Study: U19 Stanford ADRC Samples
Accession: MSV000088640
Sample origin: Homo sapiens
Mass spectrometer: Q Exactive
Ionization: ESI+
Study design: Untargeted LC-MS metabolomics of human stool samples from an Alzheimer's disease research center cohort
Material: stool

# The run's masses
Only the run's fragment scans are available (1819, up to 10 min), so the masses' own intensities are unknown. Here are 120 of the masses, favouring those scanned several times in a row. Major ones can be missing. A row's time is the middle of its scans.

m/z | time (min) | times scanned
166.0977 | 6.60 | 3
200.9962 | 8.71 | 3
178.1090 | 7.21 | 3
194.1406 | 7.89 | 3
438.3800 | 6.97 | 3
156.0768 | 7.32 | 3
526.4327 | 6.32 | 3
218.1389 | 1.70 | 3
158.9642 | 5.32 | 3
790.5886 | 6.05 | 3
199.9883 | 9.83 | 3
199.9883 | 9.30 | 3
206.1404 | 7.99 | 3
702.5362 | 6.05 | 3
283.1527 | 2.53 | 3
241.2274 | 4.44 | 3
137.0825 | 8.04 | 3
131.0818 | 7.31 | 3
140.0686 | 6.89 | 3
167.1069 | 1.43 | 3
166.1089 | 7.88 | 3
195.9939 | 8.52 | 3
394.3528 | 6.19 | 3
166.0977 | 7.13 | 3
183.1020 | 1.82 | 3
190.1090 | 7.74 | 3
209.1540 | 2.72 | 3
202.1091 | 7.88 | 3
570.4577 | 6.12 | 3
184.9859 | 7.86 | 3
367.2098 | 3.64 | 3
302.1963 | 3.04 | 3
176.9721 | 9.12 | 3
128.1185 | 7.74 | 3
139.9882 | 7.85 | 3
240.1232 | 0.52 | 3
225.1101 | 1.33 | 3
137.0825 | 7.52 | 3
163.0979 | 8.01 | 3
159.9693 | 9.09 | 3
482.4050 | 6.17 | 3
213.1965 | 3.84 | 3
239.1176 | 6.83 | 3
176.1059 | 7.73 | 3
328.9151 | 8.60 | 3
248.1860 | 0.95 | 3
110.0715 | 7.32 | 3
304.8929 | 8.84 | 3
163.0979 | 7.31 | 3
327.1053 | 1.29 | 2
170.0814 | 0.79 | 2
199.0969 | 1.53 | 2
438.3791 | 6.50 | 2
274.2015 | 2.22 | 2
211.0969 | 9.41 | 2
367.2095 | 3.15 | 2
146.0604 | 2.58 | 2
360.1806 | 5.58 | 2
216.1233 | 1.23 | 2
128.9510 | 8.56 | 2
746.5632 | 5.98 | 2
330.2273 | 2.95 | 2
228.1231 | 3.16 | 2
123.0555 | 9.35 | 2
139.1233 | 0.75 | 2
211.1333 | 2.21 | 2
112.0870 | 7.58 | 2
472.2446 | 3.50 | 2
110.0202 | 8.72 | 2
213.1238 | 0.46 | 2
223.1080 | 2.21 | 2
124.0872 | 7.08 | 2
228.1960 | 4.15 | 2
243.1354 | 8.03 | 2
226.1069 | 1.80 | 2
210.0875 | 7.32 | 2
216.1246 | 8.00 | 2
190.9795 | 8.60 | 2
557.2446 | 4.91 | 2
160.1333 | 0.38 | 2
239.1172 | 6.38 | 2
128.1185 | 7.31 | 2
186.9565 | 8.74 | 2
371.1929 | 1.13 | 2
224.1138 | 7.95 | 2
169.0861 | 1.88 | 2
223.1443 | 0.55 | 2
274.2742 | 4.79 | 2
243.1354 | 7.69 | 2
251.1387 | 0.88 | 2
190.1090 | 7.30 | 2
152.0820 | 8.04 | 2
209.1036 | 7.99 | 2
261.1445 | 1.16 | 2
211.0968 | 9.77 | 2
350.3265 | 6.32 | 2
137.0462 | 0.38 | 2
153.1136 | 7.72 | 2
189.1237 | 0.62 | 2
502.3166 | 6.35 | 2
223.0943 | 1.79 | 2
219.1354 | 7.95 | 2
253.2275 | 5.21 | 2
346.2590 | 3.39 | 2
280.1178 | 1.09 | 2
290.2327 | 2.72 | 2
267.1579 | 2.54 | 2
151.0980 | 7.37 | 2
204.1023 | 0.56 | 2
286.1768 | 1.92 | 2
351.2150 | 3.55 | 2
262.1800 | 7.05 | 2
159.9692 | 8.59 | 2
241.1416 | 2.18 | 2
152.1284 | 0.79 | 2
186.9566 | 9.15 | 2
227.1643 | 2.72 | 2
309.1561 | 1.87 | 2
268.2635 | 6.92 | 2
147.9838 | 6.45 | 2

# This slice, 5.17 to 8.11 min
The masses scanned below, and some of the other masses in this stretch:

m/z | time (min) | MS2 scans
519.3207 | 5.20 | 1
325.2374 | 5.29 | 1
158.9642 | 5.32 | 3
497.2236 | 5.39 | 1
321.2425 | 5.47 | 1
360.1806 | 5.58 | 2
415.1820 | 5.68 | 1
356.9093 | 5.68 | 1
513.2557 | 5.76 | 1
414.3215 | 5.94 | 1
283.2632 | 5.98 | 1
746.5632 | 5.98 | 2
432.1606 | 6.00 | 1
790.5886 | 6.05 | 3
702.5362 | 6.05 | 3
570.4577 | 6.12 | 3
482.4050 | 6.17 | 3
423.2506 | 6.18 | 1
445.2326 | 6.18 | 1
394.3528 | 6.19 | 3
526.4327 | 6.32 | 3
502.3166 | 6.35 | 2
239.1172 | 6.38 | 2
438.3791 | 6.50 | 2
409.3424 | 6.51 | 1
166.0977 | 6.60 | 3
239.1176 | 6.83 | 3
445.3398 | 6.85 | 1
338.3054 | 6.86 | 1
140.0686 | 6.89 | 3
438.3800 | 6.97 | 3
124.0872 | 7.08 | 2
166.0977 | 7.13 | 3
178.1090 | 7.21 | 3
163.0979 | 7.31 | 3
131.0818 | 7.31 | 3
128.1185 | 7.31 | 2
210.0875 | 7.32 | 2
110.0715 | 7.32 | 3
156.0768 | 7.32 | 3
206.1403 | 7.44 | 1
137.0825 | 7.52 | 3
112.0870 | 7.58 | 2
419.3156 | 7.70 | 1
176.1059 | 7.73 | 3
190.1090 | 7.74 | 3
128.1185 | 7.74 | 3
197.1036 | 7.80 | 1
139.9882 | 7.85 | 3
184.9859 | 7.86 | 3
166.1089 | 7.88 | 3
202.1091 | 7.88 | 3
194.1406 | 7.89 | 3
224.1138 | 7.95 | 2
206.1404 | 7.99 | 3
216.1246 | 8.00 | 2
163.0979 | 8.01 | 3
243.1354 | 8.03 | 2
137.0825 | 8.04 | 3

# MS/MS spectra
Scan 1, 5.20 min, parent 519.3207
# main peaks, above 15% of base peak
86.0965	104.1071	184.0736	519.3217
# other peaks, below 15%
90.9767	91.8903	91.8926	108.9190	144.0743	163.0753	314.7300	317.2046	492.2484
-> Ion formula probably C25H48N2O7P+.
Fragment ions:
- 519.3217 = precursor
- 184.0736 = C5H15NO4P+
- 163.0753 = C10H11O2+
- 104.1071 = C5H14NO+
- 86.0965 = C5H12N+
Candidates, with the chance of each:
- 0.12 C=C(C)C(=O)OC(CC(C(C)P(=O)(O)OCC[N+](C)(C)C)N(C(C)C)C(C)C)=C(C)C(=O)OCC as [M]+
- 0.05 CCCC(=O)CC(COC(=O)CC12CC3CC(CC(C3)C1)C2)COP(=O)([O-])OCC[N+](C)(C)C as [M+NH4]+
- 0.83 none of these

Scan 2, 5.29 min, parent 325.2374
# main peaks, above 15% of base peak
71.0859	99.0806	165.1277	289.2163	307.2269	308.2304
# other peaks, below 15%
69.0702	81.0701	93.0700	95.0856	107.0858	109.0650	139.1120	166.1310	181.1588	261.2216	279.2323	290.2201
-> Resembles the [M+H]+ spectrum of FA 18:2;O (m/z 297.2424); the precursor differs by +CO. Formula C19H32O4, [M+H]+. Treat the relationship as a lead only.
Fragment ions:
- 307.2269 = C19H31O3+ loss of H2O
- 289.2163 = C19H29O2+ loss of 2 H2O
- 279.2323 = C18H31O2+ loss of CH2O2
- 261.2216 = C18H29O+ loss of CH2O2 + H2O
- 181.1588 = C12H21O+
- 165.1277 = C11H17O+
- 139.1120 = C9H15O+
- 109.0650 = C7H9O+
- 107.0858 = C8H11+
- 99.0806 = C6H11O+
- 95.0856 = C7H11+
- 93.0700 = C7H9+
- 81.0701 = C6H9+

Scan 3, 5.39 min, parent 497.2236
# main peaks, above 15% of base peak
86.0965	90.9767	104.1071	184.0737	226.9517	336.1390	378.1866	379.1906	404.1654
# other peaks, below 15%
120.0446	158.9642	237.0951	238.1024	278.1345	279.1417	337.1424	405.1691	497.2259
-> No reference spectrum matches. No confident formula. Low-mass fragments fit 104.1071 C5H14NO+, 86.0965 C5H12N+. Commonly read as 104.1071 (choline), though other structures fit.

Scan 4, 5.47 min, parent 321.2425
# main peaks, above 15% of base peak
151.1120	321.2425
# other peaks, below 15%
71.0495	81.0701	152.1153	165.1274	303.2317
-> The ion is C20H33O3+.
Fragment ions:
- 321.2425 = precursor
- 303.2317 = C20H31O2+ loss of H2O
- 151.1120 = C10H15O+

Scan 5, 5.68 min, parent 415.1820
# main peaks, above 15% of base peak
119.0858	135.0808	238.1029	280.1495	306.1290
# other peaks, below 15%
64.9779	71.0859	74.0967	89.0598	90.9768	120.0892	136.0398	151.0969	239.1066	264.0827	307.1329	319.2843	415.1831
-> Likely formula C26H23FN2O2 ([M+H]+, ion C26H24FN2O2+).
Fragment ions:
- 415.1831 = precursor
- 280.1495 = C19H19FN+
- 238.1029 = C16H13FN+
- 136.0398 = C7H6NO2+
- 135.0808 = C9H11O+
- 119.0858 = C9H11+
- 74.0967 = C4H12N+
Candidates for C26H23FN2O2 [M+H]+, with the chance of each:
- 0.10 CC(C)c1[nH]c(-c2ccc(F)cc2)c(-c2ccccc2)c1C(=O)Nc1ccc(O)cc1
- 0.90 none of these

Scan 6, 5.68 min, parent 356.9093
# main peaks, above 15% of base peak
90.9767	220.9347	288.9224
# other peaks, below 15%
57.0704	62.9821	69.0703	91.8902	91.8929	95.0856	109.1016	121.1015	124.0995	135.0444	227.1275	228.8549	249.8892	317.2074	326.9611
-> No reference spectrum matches. No confident formula. Low-mass fragments fit 121.1015 C9H13+, 109.1016 C8H13+, 95.0856 C7H11+, 69.0703 C5H9+, 57.0704 C4H9+.

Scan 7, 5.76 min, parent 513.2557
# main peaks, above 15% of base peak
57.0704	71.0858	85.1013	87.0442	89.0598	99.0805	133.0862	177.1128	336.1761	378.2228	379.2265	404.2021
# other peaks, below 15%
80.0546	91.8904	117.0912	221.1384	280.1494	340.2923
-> Ion formula probably C32H34FN2O3+. This ion alone may not settle the call.
Fragment ions:
- 280.1494 = C19H19FN+
- 117.0912 = C6H13O2+
- 99.0805 = C6H11O+
- 87.0442 = C4H7O2+
- 85.1013 = C6H13+
- 71.0858 = C5H11+
- 57.0704 = C4H9+

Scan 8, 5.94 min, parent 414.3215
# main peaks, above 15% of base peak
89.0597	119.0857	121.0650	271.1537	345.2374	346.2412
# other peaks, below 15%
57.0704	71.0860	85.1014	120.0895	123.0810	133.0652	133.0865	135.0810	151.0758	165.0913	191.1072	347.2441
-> Likely formula C23H40O5 ([M+NH4]+, ion C23H44NO5+).
Fragment ions:
- 271.1537 = C14H23O5+
- 191.1072 = C12H15O2+
- 165.0913 = C10H13O2+
- 151.0758 = C9H11O2+
- 135.0810 = C9H11O+
- 133.0652 = C9H9O+
- 123.0810 = C8H11O+
- 121.0650 = C8H9O+
- 119.0857 = C9H11+
- 85.1014 = C6H13+
- 71.0860 = C5H11+
- 57.0704 = C4H9+
Candidates for C23H40O5 [M+NH4]+, with the chance of each:
- 0.06 nonoxynol 4, CCCCCCCCCc1ccc(OCCOCCOCCOCCO)cc1
- 0.04 CCCCCCC(C)(C)c1ccc(OCCOCCOCCOCCO)cc1
- 0.90 none of these

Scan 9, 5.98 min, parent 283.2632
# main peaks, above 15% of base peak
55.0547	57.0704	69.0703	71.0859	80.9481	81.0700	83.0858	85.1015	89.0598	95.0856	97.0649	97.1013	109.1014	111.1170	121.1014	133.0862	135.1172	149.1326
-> Likely formula C18H34O2 ([M+H]+, ion C18H35O2+).
Fragment ions:
- 149.1326 = C11H17+
- 135.1172 = C10H15+
- 121.1014 = C9H13+
- 111.1170 = C8H15+
- 109.1014 = C8H13+
- 97.1013 = C7H13+
- 97.0649 = C6H9O+
- 95.0856 = C7H11+
- 85.1015 = C6H13+
- 83.0858 = C6H11+
- 81.0700 = C6H9+
- 71.0859 = C5H11+
- 69.0703 = C5H9+
- 57.0704 = C4H9+
- 55.0547 = C4H7+

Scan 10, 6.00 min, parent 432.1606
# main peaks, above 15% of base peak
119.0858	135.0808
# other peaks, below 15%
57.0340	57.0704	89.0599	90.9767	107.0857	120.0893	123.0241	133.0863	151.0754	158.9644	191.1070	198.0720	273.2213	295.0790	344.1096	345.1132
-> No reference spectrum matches. No confident formula. Low-mass fragments fit 135.0808 C9H11O+, 133.0863 C6H13O3+, 119.0858 C9H11+, 107.0857 C8H11+, 89.0599 C4H9O2+, 57.0704 C4H9+, 57.0340 C3H5O+.

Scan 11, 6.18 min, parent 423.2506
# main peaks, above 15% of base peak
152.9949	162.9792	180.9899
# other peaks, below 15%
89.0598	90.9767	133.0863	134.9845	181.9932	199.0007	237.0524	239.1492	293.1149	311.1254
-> [M+H]+ of C20H39O7P, probably dibutyl 2-dibutoxyphosphorylbutanedioate, CCCCOC(=O)CC(C(=O)OCCCC)P(=O)(OCCCC)OCCCC.
Fragment ions:
- 237.0524 = C8H14O6P+
- 180.9899 = C4H6O6P+
- 162.9792 = C4H4O5P+
- 152.9949 = C3H6O5P+
- 89.0598 = C4H9O2+
Candidates for C20H39O7P [M+H]+, with the chance of each:
- 0.75 dibutyl 2-dibutoxyphosphorylbutanedioate, CCCCOC(=O)CC(C(=O)OCCCC)P(=O)(OCCCC)OCCCC
- 0.25 none of these

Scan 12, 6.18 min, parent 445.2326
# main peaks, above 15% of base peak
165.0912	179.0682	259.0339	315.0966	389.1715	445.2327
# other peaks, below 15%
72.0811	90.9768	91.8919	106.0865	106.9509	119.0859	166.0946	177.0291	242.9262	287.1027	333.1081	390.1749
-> Appears at about the same time as scan 11, and the two masses fit one molecule, C20H39O7P, as [M+H]+ there and [M+Na]+ here. The ion is then C20H39NaO7P+.
Fragment ions:
- 445.2327 = precursor
- 389.1715 = C16H31NaO7P+ loss of C4H8
- 333.1081 = C12H23NaO7P+
- 315.0966 = C12H21NaO6P+
- 287.1027 = C11H21NaO5P+
- 259.0339 = C8H13NaO6P+
- 179.0682 = C8H12NaO3+
- 177.0291 = C4H11NaO4P+
- 165.0912 = C10H13O2+
- 119.0859 = C9H11+
Candidates for C20H39O7P [M+Na]+, with the chance of each:
- 0.35 dibutyl 2-dibutoxyphosphorylbutanedioate, CCCCOC(=O)CC(C(=O)OCCCC)P(=O)(OCCCC)OCCCC
- 0.04 CC(C)COC(=O)CC(C(=O)OCC(C)C)P(=O)(OCC(C)C)OCC(C)C (in silico)
- 0.61 none of these

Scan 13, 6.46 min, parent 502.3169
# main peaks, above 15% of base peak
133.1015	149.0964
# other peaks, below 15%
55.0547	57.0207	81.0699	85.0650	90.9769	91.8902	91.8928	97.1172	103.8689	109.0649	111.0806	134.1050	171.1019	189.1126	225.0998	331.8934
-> [M+NH4]+ of C29H40O6, probably CCCc1ccc(C2OC(C(O)CO)C3OC(c4ccc(CCC)cc4)OC(CCC)C3O2)cc1. Likely class: Benzene and substituted derivatives.
Fragment ions:
- 189.1126 = C9H17O4+
- 171.1019 = C9H15O3+
- 149.0964 = C10H13O+
- 133.1015 = C10H13+
- 111.0806 = C7H11O+
- 109.0649 = C7H9O+
- 85.0650 = C5H9O+
- 81.0699 = C6H9+
- 55.0547 = C4H7+
Candidates for C29H40O6 [M+NH4]+, with the chance of each:
- 0.73 CCCc1ccc(C2OC(C(O)CO)C3OC(c4ccc(CCC)cc4)OC(CCC)C3O2)cc1
- 0.27 none of these

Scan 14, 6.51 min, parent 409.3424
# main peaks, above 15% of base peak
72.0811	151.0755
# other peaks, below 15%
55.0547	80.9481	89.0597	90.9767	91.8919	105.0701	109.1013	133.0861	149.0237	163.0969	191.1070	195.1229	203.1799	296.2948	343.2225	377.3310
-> Ion formula probably C24H45N2O3+.
Fragment ions:
- 296.2948 = C19H38NO+
- 203.1799 = C15H23+
- 191.1070 = C12H15O2+
- 151.0755 = C9H11O2+
- 149.0237 = C8H5O3+
- 109.1013 = C8H13+
- 105.0701 = C8H9+
- 72.0811 = C4H10N+
- 55.0547 = C4H7+

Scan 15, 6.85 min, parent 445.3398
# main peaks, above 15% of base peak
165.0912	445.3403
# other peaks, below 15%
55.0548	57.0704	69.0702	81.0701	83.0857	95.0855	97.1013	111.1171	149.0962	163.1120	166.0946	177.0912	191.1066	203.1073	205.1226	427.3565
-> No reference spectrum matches. Formula candidates: C22H45N4O5+ 0.16. Low-mass fragments fit 163.1120 C11H15O+, 149.0962 C10H13O+, 111.1171 C8H15+, 97.1013 C7H13+, 95.0855 C7H11+, 83.0857 C6H11+, 81.0701 C6H9+, 69.0702 C5H9+, 57.0704 C4H9+, 55.0548 C4H7+.

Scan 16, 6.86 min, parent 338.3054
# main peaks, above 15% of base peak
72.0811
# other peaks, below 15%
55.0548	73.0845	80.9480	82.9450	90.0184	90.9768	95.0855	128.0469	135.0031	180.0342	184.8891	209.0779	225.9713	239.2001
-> The ion is C21H40NO2+.
Fragment ions:
- 95.0855 = C7H11+
- 72.0811 = C4H10N+
- 55.0548 = C4H7+

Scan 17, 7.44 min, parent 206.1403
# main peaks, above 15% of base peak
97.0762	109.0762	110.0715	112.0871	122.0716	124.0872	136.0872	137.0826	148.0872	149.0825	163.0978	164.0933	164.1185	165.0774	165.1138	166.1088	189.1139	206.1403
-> Ion formula probably C10H16N5+.
Fragment ions:
- 206.1403 = precursor
- 189.1139 = C10H13N4+ loss of NH3
- 166.1088 = C7H12N5+ loss of C3H4
- 165.1138 = C8H13N4+ loss of C2H3N
- 164.1185 = C9H14N3+ loss of CH2N2
- 164.0933 = C7H10N5+ loss of C3H6
- 163.0978 = C8H11N4+ loss of C2H5N
- 149.0825 = C7H9N4+ loss of C3H7N
- 148.0872 = C8H10N3+ loss of C2H6N2
- 137.0826 = C6H9N4+ loss of C4H7N
- 136.0872 = C7H10N3+ loss of C3H6N2
- 124.0872 = C6H10N3+ loss of C4H6N2
- 122.0716 = C6H8N3+ loss of C4H8N2
- 112.0871 = C5H10N3+ loss of C5H6N2
- 110.0715 = C5H8N3+ loss of C5H8N2
- 109.0762 = C6H9N2+ loss of C4H7N3
- 97.0762 = C5H9N2+

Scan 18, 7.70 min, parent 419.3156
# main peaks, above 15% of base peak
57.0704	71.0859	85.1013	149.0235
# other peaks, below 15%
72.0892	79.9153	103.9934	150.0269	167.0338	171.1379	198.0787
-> Best formula C26H42O4 as [M+H]+; not identified further.
Fragment ions:
- 149.0235 = C8H5O3+
- 85.1013 = C6H13+
- 71.0859 = C5H11+
- 57.0704 = C4H9+

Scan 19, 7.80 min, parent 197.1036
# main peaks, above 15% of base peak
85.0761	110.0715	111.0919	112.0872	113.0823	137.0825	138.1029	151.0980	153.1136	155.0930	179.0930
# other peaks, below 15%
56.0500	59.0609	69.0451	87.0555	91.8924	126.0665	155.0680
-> Ion formula probably C8H13N4O2+.
Fragment ions:
- 179.0930 = C8H11N4O+ loss of H2O
- 155.0930 = C6H11N4O+ loss of C2H2O
- 153.1136 = C7H13N4+ loss of CO2
- 151.0980 = C7H11N4+ loss of CH2O2
- 138.1029 = C7H12N3+ loss of CHNO2
- 137.0825 = C6H9N4+ loss of C2H4O2
- 126.0665 = C5H8N3O+ loss of C3H5NO
- 113.0823 = C4H9N4+ loss of C4H4O2
- 112.0872 = C5H10N3+ loss of C3H3NO2
- 111.0919 = C6H11N2+ loss of C2H2N2O2
- 110.0715 = C5H8N3+ loss of C3H5NO2
- 87.0555 = C3H7N2O+
- 85.0761 = C4H9N2+
- 69.0451 = C3H5N2+
- 59.0609 = C2H7N2+
- 56.0500 = C3H6N+

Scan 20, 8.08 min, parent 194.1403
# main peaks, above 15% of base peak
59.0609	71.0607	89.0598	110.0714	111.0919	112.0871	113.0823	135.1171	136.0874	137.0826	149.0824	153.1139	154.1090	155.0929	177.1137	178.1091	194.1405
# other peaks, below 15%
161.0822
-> Ion formula probably C9H16N5+.
Fragment ions:
- 194.1405 = precursor
- 178.1091 = C8H12N5+ loss of CH4
- 154.1090 = C6H12N5+ loss of C3H4
- 153.1139 = C7H13N4+ loss of C2H3N
- 149.0824 = C7H9N4+ loss of C2H7N
- 137.0826 = C6H9N4+ loss of C3H7N
- 136.0874 = C7H10N3+ loss of C2H6N2
- 113.0823 = C4H9N4+ loss of C5H7N
- 112.0871 = C5H10N3+ loss of C4H6N2
- 111.0919 = C6H11N2+ loss of C3H5N3
- 110.0714 = C5H8N3+ loss of C4H8N2
- 71.0607 = C3H7N2+
- 59.0609 = C2H7N2+

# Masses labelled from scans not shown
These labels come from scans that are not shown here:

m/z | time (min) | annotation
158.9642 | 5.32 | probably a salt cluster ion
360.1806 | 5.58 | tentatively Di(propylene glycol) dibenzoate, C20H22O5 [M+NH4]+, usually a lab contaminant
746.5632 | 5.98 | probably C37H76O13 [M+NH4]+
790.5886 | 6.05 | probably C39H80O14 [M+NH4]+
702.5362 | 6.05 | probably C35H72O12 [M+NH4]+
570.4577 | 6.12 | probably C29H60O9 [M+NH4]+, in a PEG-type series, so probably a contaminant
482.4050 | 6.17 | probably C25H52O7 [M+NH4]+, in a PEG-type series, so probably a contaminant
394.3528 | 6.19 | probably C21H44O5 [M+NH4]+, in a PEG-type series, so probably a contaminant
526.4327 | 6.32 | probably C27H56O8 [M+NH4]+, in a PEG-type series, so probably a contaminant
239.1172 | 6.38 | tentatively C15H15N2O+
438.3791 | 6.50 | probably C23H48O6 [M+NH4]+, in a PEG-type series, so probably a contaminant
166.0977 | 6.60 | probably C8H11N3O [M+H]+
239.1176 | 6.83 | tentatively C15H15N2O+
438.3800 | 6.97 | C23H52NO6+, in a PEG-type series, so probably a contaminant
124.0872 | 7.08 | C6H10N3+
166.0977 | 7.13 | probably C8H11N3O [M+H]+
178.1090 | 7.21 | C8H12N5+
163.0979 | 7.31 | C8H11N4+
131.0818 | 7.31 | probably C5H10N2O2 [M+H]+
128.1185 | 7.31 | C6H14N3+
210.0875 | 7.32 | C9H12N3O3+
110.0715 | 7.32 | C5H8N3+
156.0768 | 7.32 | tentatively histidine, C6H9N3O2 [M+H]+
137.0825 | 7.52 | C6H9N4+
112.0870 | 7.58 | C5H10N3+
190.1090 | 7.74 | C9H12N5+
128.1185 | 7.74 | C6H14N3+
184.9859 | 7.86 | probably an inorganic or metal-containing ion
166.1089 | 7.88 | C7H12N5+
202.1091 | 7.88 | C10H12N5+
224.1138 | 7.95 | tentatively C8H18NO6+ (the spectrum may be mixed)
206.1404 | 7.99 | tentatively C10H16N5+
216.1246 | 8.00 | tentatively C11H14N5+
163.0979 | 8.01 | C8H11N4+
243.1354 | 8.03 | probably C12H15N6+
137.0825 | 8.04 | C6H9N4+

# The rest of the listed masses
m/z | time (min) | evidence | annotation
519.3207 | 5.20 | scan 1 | tentatively C25H48N2O7P+
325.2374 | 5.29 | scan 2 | probably C19H32O4 [M+H]+
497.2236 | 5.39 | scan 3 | unassigned
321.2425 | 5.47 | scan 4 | C20H33O3+
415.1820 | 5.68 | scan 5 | probably C26H23FN2O2 [M+H]+
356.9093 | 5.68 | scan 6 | unassigned
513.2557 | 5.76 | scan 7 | tentatively C32H34FN2O3+
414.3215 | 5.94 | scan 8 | probably C23H40O5 [M+NH4]+
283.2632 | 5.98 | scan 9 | probably C18H34O2 [M+H]+
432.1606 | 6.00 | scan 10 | unassigned
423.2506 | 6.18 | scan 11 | likely dibutyl 2-dibutoxyphosphorylbutanedioate, C20H39O7P [M+H]+, usually a lab contaminant
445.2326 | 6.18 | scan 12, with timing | probably [M+Na]+ of the molecule that gives 423.2506 (likely dibutyl 2-dibutoxyphosphorylbutanedioate), usually a lab contaminant
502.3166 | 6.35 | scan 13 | likely CCCc1ccc(C2OC(C(O)CO)C3OC(c4ccc(CCC)cc4)OC(CCC)C3O2)cc1, C29H40O6 [M+NH4]+
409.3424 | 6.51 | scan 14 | tentatively C24H45N2O3+
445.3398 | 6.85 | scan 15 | unassigned
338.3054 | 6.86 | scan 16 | C21H40NO2+
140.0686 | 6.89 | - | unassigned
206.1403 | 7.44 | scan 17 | tentatively C10H16N5+
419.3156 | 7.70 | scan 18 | probably C26H42O4 [M+H]+
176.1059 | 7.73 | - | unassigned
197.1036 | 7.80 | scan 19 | tentatively C8H13N4O2+
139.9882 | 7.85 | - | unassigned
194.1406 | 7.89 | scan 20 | tentatively C9H16N5+

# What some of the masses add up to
- At 6.18 min, 2 masses probably come from one molecule, likely dibutyl 2-dibutoxyphosphorylbutanedioate (C20H39O7P), usually a lab contaminant: 423.2506 [M+H]+ and 445.2326 [M+Na]+.